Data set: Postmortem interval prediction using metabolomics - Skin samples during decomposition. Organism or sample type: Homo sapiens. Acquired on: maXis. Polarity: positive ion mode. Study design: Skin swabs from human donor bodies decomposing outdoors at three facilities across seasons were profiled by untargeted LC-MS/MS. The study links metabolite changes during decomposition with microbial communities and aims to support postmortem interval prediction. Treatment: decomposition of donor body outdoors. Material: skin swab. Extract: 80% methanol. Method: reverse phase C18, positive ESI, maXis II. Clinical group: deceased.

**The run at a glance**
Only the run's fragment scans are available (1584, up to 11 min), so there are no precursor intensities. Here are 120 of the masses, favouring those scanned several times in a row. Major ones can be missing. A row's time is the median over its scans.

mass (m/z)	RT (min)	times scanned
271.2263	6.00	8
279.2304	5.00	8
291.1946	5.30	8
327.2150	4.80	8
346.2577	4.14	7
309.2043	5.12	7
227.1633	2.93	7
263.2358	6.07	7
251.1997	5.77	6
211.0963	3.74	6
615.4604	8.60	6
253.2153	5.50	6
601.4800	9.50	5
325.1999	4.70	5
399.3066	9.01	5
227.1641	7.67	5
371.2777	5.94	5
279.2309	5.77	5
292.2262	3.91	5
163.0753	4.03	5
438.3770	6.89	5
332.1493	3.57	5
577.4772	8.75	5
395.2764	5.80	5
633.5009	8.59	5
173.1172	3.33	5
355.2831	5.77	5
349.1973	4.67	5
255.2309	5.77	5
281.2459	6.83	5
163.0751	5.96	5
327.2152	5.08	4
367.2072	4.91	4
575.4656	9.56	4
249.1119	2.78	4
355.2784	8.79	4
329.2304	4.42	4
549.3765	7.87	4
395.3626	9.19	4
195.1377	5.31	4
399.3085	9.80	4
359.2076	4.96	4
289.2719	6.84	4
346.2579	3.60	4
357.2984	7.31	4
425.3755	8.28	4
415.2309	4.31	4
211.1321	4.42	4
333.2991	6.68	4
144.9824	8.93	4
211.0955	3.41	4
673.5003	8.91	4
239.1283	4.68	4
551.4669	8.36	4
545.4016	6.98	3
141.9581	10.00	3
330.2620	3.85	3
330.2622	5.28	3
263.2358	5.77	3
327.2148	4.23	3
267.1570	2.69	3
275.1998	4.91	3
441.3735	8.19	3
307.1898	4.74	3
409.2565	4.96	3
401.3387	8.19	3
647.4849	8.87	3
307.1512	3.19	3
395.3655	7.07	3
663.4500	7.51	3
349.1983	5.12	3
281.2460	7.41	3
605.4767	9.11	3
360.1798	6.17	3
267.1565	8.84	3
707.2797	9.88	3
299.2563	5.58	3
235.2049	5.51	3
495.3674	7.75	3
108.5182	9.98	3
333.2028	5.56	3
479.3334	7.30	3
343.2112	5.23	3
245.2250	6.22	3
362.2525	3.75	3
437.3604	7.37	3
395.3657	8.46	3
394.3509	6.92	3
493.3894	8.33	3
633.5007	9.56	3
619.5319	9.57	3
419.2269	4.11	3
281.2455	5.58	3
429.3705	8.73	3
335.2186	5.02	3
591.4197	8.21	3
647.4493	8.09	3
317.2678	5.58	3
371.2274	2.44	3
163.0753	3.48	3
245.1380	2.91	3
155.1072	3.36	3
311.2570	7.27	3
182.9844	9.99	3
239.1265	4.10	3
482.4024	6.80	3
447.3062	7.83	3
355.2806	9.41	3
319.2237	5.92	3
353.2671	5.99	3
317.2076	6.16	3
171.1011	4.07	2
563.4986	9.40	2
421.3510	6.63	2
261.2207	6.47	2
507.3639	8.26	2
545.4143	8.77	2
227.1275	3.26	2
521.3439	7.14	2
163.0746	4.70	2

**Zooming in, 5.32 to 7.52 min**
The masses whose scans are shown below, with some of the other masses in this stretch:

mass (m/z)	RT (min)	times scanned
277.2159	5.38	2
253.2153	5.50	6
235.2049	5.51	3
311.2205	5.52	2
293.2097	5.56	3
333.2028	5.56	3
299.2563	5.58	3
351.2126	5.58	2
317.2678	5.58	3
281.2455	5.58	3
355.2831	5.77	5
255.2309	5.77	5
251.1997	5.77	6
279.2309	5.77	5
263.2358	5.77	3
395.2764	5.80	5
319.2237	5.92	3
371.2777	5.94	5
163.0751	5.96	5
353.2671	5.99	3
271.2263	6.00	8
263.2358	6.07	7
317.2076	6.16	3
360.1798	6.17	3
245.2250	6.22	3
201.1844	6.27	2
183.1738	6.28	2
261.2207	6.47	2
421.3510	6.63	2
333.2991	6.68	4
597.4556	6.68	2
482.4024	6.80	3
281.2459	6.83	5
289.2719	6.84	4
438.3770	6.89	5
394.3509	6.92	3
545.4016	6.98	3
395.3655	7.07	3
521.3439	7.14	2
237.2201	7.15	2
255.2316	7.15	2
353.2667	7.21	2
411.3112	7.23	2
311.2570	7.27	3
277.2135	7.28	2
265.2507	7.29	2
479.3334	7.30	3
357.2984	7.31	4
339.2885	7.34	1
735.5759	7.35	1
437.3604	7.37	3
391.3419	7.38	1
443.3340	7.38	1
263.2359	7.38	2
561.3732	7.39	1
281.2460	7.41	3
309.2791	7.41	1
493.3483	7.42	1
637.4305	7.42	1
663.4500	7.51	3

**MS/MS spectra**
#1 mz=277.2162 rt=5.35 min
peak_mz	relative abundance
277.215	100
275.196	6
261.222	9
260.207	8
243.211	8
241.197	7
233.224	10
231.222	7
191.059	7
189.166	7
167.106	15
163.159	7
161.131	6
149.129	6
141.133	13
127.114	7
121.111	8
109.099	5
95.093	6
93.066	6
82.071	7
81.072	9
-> Best ion formula, uncertain: C18H29O2+.

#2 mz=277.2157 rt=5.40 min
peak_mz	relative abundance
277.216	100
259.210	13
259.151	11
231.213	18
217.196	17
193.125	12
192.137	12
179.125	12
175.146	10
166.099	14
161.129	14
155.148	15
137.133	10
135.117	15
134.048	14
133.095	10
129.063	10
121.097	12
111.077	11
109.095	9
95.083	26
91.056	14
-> Assigned product ions: 231.213 C17H27+, 217.196 C16H25+. Best ion formula, uncertain: C18H29O2+.

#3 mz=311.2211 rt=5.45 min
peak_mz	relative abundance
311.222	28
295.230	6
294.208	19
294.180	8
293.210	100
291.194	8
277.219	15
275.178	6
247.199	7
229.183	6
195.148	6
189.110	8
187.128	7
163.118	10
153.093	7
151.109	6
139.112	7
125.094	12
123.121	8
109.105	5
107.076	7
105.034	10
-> Ion C18H31O4+, likely [M+H]+ of C18H30O4; structure open.

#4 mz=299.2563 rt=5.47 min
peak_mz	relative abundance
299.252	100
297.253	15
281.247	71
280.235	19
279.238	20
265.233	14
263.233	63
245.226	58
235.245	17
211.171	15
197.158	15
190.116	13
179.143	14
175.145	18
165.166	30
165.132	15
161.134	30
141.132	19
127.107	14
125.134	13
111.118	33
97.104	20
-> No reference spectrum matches. Formula: undetermined. Losses from the precursor: H2O to 281.247, 3 H2O to 245.226. By mass alone: 125.134 C9H17+, 111.118 C8H15+.

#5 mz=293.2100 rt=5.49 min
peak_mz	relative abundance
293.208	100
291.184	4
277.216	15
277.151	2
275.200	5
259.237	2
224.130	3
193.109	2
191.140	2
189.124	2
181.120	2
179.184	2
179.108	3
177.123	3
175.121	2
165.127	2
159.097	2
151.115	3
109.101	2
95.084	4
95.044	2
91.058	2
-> Assigned product ions: 275.200 C18H27O2+, 179.108 C11H15O2+, 165.127 C11H17O+, 109.101 C8H13+. Best ion formula, uncertain: C18H29O3+.

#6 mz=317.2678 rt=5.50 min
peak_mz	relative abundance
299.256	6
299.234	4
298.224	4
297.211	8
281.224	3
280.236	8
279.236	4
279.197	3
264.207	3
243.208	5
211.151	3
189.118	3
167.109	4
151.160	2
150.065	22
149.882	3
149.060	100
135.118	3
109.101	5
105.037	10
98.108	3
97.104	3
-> Best ion formula, uncertain: C18H37O4+.

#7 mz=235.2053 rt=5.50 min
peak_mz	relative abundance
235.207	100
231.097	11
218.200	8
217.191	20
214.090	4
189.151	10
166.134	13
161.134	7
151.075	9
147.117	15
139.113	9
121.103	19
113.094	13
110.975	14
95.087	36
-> Best ion formula, uncertain: C16H27O+.
Structure candidates for C16H26O [M+H]+, most likely first:
  CC(C)=CCC1CC1(C)C1CCCCC12CO2 0.04
  CC1CCC2C(CC=C3CC(O)CCC32C)C1 0.03
  CC1=CCC(C2=CCCC(C(C)O)C2)C1(C)C 0.03
  not listed 0.90

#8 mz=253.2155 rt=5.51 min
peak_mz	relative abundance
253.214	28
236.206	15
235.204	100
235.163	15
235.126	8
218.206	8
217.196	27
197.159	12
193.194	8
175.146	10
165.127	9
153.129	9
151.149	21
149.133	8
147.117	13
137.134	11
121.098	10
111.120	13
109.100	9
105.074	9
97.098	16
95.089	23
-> The ion is C16H29O2+. A better scan would help confirm this.

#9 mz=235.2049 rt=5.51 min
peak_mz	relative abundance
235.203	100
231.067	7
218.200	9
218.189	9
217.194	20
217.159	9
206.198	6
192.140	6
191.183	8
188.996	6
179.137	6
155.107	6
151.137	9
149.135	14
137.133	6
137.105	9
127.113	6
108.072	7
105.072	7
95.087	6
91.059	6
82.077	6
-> Fragment formulas: 217.194 C16H25+, 137.133 C10H17+, 127.113 C8H15O+, 105.072 C8H9+, 95.087 C7H11+. Best ion formula, uncertain: C16H27O+.

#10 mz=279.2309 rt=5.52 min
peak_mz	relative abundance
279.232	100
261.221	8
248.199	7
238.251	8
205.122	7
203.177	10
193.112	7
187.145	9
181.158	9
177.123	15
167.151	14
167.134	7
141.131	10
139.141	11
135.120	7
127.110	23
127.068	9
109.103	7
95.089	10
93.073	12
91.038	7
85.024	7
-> Best ion formula, uncertain: C18H31O2+. A better scan would help confirm this.

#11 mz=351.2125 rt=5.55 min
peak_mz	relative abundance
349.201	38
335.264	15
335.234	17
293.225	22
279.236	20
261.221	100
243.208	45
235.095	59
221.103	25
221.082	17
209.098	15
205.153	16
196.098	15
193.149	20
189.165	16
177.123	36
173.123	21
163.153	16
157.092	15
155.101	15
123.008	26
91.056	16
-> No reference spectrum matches. Formula: undetermined. Losses from the precursor: C6H10O4 to 205.153.

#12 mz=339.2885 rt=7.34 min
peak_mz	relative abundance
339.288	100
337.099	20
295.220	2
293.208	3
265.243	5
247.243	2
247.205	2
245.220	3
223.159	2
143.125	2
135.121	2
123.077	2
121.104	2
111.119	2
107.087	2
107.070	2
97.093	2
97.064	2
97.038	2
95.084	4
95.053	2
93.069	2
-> Best ion formula, uncertain: C21H39O3+. A better scan would help confirm this.

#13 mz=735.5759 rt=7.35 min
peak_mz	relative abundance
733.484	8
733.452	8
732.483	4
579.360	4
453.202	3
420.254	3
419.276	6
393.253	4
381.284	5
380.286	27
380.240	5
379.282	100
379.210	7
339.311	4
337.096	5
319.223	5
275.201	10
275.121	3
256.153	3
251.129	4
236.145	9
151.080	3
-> Best ion formula, uncertain: C42H80NaO8+. A better scan would help confirm this.

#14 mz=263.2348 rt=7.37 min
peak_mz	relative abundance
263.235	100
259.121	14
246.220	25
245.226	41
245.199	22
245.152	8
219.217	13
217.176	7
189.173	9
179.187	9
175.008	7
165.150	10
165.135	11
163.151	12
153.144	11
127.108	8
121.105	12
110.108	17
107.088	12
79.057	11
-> The ion is C18H31O+. A better scan would help confirm this.

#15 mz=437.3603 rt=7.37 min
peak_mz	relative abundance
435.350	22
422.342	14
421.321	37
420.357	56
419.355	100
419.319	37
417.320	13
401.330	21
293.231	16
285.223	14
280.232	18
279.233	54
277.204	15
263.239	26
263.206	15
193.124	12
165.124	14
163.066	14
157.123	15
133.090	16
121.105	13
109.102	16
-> Best ion formula, uncertain: C27H49O4+.

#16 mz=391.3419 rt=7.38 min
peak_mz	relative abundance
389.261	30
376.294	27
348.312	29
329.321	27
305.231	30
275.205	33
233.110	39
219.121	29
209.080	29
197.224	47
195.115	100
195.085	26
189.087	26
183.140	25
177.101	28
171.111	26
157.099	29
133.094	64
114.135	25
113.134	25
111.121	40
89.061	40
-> Best ion formula, uncertain: C22H47O5+. A better scan would help confirm this.

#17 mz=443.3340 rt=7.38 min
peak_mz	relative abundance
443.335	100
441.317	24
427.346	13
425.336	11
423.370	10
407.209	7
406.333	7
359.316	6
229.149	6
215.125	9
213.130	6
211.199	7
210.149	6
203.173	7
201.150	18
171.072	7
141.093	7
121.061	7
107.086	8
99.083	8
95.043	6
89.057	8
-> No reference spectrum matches. Formula: undetermined. By mass alone: 141.093 C8H13O2+, 107.086 C8H11+.

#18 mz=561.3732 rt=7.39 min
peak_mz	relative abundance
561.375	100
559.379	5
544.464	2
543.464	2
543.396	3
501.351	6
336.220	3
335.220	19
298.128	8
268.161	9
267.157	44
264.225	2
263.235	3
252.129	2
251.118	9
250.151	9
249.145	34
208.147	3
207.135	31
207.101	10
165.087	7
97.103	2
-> Fragments: 501.351 C29H50NaO5+, 249.145 C13H22NaO3+, 207.135 C11H20NaO2+, 165.087 C8H14NaO2+, 97.103 C7H13+. Best ion formula, uncertain: C31H54NaO7+.

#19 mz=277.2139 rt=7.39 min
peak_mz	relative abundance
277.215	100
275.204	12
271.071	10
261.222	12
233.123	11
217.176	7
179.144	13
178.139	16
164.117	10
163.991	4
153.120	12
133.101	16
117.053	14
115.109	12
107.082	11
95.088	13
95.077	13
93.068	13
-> Best ion formula, uncertain: C18H29O2+. A better scan would help confirm this.

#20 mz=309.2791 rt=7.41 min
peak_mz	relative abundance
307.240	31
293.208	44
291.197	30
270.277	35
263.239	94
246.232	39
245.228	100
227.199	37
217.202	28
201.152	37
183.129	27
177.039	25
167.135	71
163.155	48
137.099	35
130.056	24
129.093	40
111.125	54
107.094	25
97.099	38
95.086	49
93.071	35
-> Fragments: 263.239 C18H31O+, 245.228 C18H29+, 95.086 C7H11+. Best ion formula, uncertain: C20H37O2+. Some main peaks are unassigned, so the spectrum may be mixed.

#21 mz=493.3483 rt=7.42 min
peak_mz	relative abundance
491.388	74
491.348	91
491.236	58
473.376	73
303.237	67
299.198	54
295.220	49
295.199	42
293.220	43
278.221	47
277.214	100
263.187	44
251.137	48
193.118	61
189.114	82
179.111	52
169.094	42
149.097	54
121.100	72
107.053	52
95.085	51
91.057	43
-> Best ion formula, uncertain: C27H50NaO6+. Another ion of the same compound would help confirm this. Some main peaks are unassigned, so the spectrum may be mixed.

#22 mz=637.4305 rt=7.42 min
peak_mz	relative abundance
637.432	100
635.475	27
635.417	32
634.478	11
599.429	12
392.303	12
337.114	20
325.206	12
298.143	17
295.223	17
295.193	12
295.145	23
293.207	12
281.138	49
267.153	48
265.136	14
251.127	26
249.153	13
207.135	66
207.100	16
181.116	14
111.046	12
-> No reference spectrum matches. Formula: undetermined. By mass alone: 111.046 C6H7O2+.

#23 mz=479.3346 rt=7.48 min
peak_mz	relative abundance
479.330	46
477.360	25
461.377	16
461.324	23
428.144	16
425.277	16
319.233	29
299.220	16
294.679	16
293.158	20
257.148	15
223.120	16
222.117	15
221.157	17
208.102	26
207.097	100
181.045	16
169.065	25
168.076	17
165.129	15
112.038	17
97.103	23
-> Best ion formula, uncertain: C26H48NaO6+. A better scan would help confirm this. Some main peaks are unassigned, so the spectrum may be mixed.

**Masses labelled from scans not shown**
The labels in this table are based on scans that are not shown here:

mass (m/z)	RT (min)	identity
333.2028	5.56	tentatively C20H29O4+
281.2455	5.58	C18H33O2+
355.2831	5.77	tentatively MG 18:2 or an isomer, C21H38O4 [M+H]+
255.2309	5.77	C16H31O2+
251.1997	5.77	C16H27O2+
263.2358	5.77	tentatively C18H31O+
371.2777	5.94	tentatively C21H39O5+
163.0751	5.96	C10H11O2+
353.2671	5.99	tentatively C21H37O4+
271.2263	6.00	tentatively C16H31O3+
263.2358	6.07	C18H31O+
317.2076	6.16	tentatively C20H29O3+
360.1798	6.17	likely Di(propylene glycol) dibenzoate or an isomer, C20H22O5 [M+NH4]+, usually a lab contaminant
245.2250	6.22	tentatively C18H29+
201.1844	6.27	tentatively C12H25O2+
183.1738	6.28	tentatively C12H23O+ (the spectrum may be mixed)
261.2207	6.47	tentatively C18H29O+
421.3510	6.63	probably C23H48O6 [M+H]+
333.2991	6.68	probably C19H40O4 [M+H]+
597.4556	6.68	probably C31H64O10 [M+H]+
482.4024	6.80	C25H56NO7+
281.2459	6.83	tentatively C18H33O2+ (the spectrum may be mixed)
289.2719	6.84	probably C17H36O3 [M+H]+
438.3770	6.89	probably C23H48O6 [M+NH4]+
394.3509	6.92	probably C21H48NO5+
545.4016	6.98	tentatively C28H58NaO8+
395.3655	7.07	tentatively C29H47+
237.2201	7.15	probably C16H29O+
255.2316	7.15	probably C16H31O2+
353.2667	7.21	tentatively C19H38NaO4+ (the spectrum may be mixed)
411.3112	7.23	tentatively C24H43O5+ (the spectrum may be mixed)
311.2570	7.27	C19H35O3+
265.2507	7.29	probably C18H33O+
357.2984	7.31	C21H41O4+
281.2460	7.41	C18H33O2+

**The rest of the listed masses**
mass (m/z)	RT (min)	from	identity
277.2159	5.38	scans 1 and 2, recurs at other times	tentatively C18H29O2+ (perhaps background, or a peak's tail)
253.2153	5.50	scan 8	probably C16H29O2+
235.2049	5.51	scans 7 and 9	tentatively C16H27O+
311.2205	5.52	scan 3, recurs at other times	probably C18H30O4 [M+H]+ (perhaps background, or a peak's tail)
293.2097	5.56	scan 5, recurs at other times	tentatively C18H29O3+ (perhaps background, or a peak's tail)
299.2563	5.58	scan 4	no label
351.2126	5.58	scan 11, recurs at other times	no label (perhaps background, or a peak's tail)
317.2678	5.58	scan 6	tentatively C18H37O4+
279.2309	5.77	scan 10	tentatively C18H31O2+
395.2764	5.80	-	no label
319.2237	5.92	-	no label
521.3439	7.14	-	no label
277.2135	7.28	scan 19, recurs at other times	tentatively C18H29O2+ (perhaps background, or a peak's tail)
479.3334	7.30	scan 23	tentatively C26H48NaO6+ (the spectrum may be mixed)
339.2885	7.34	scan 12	tentatively C21H39O3+
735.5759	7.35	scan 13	tentatively C42H80NaO8+
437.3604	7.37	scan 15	tentatively C27H49O4+
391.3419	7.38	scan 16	tentatively C22H47O5+
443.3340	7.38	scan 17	no label
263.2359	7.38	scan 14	probably C18H31O+
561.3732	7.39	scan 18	tentatively C31H54NaO7+
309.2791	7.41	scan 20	tentatively C20H37O2+ (the spectrum may be mixed)
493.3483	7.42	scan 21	tentatively C27H50NaO6+ (the spectrum may be mixed)
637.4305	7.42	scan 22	no label
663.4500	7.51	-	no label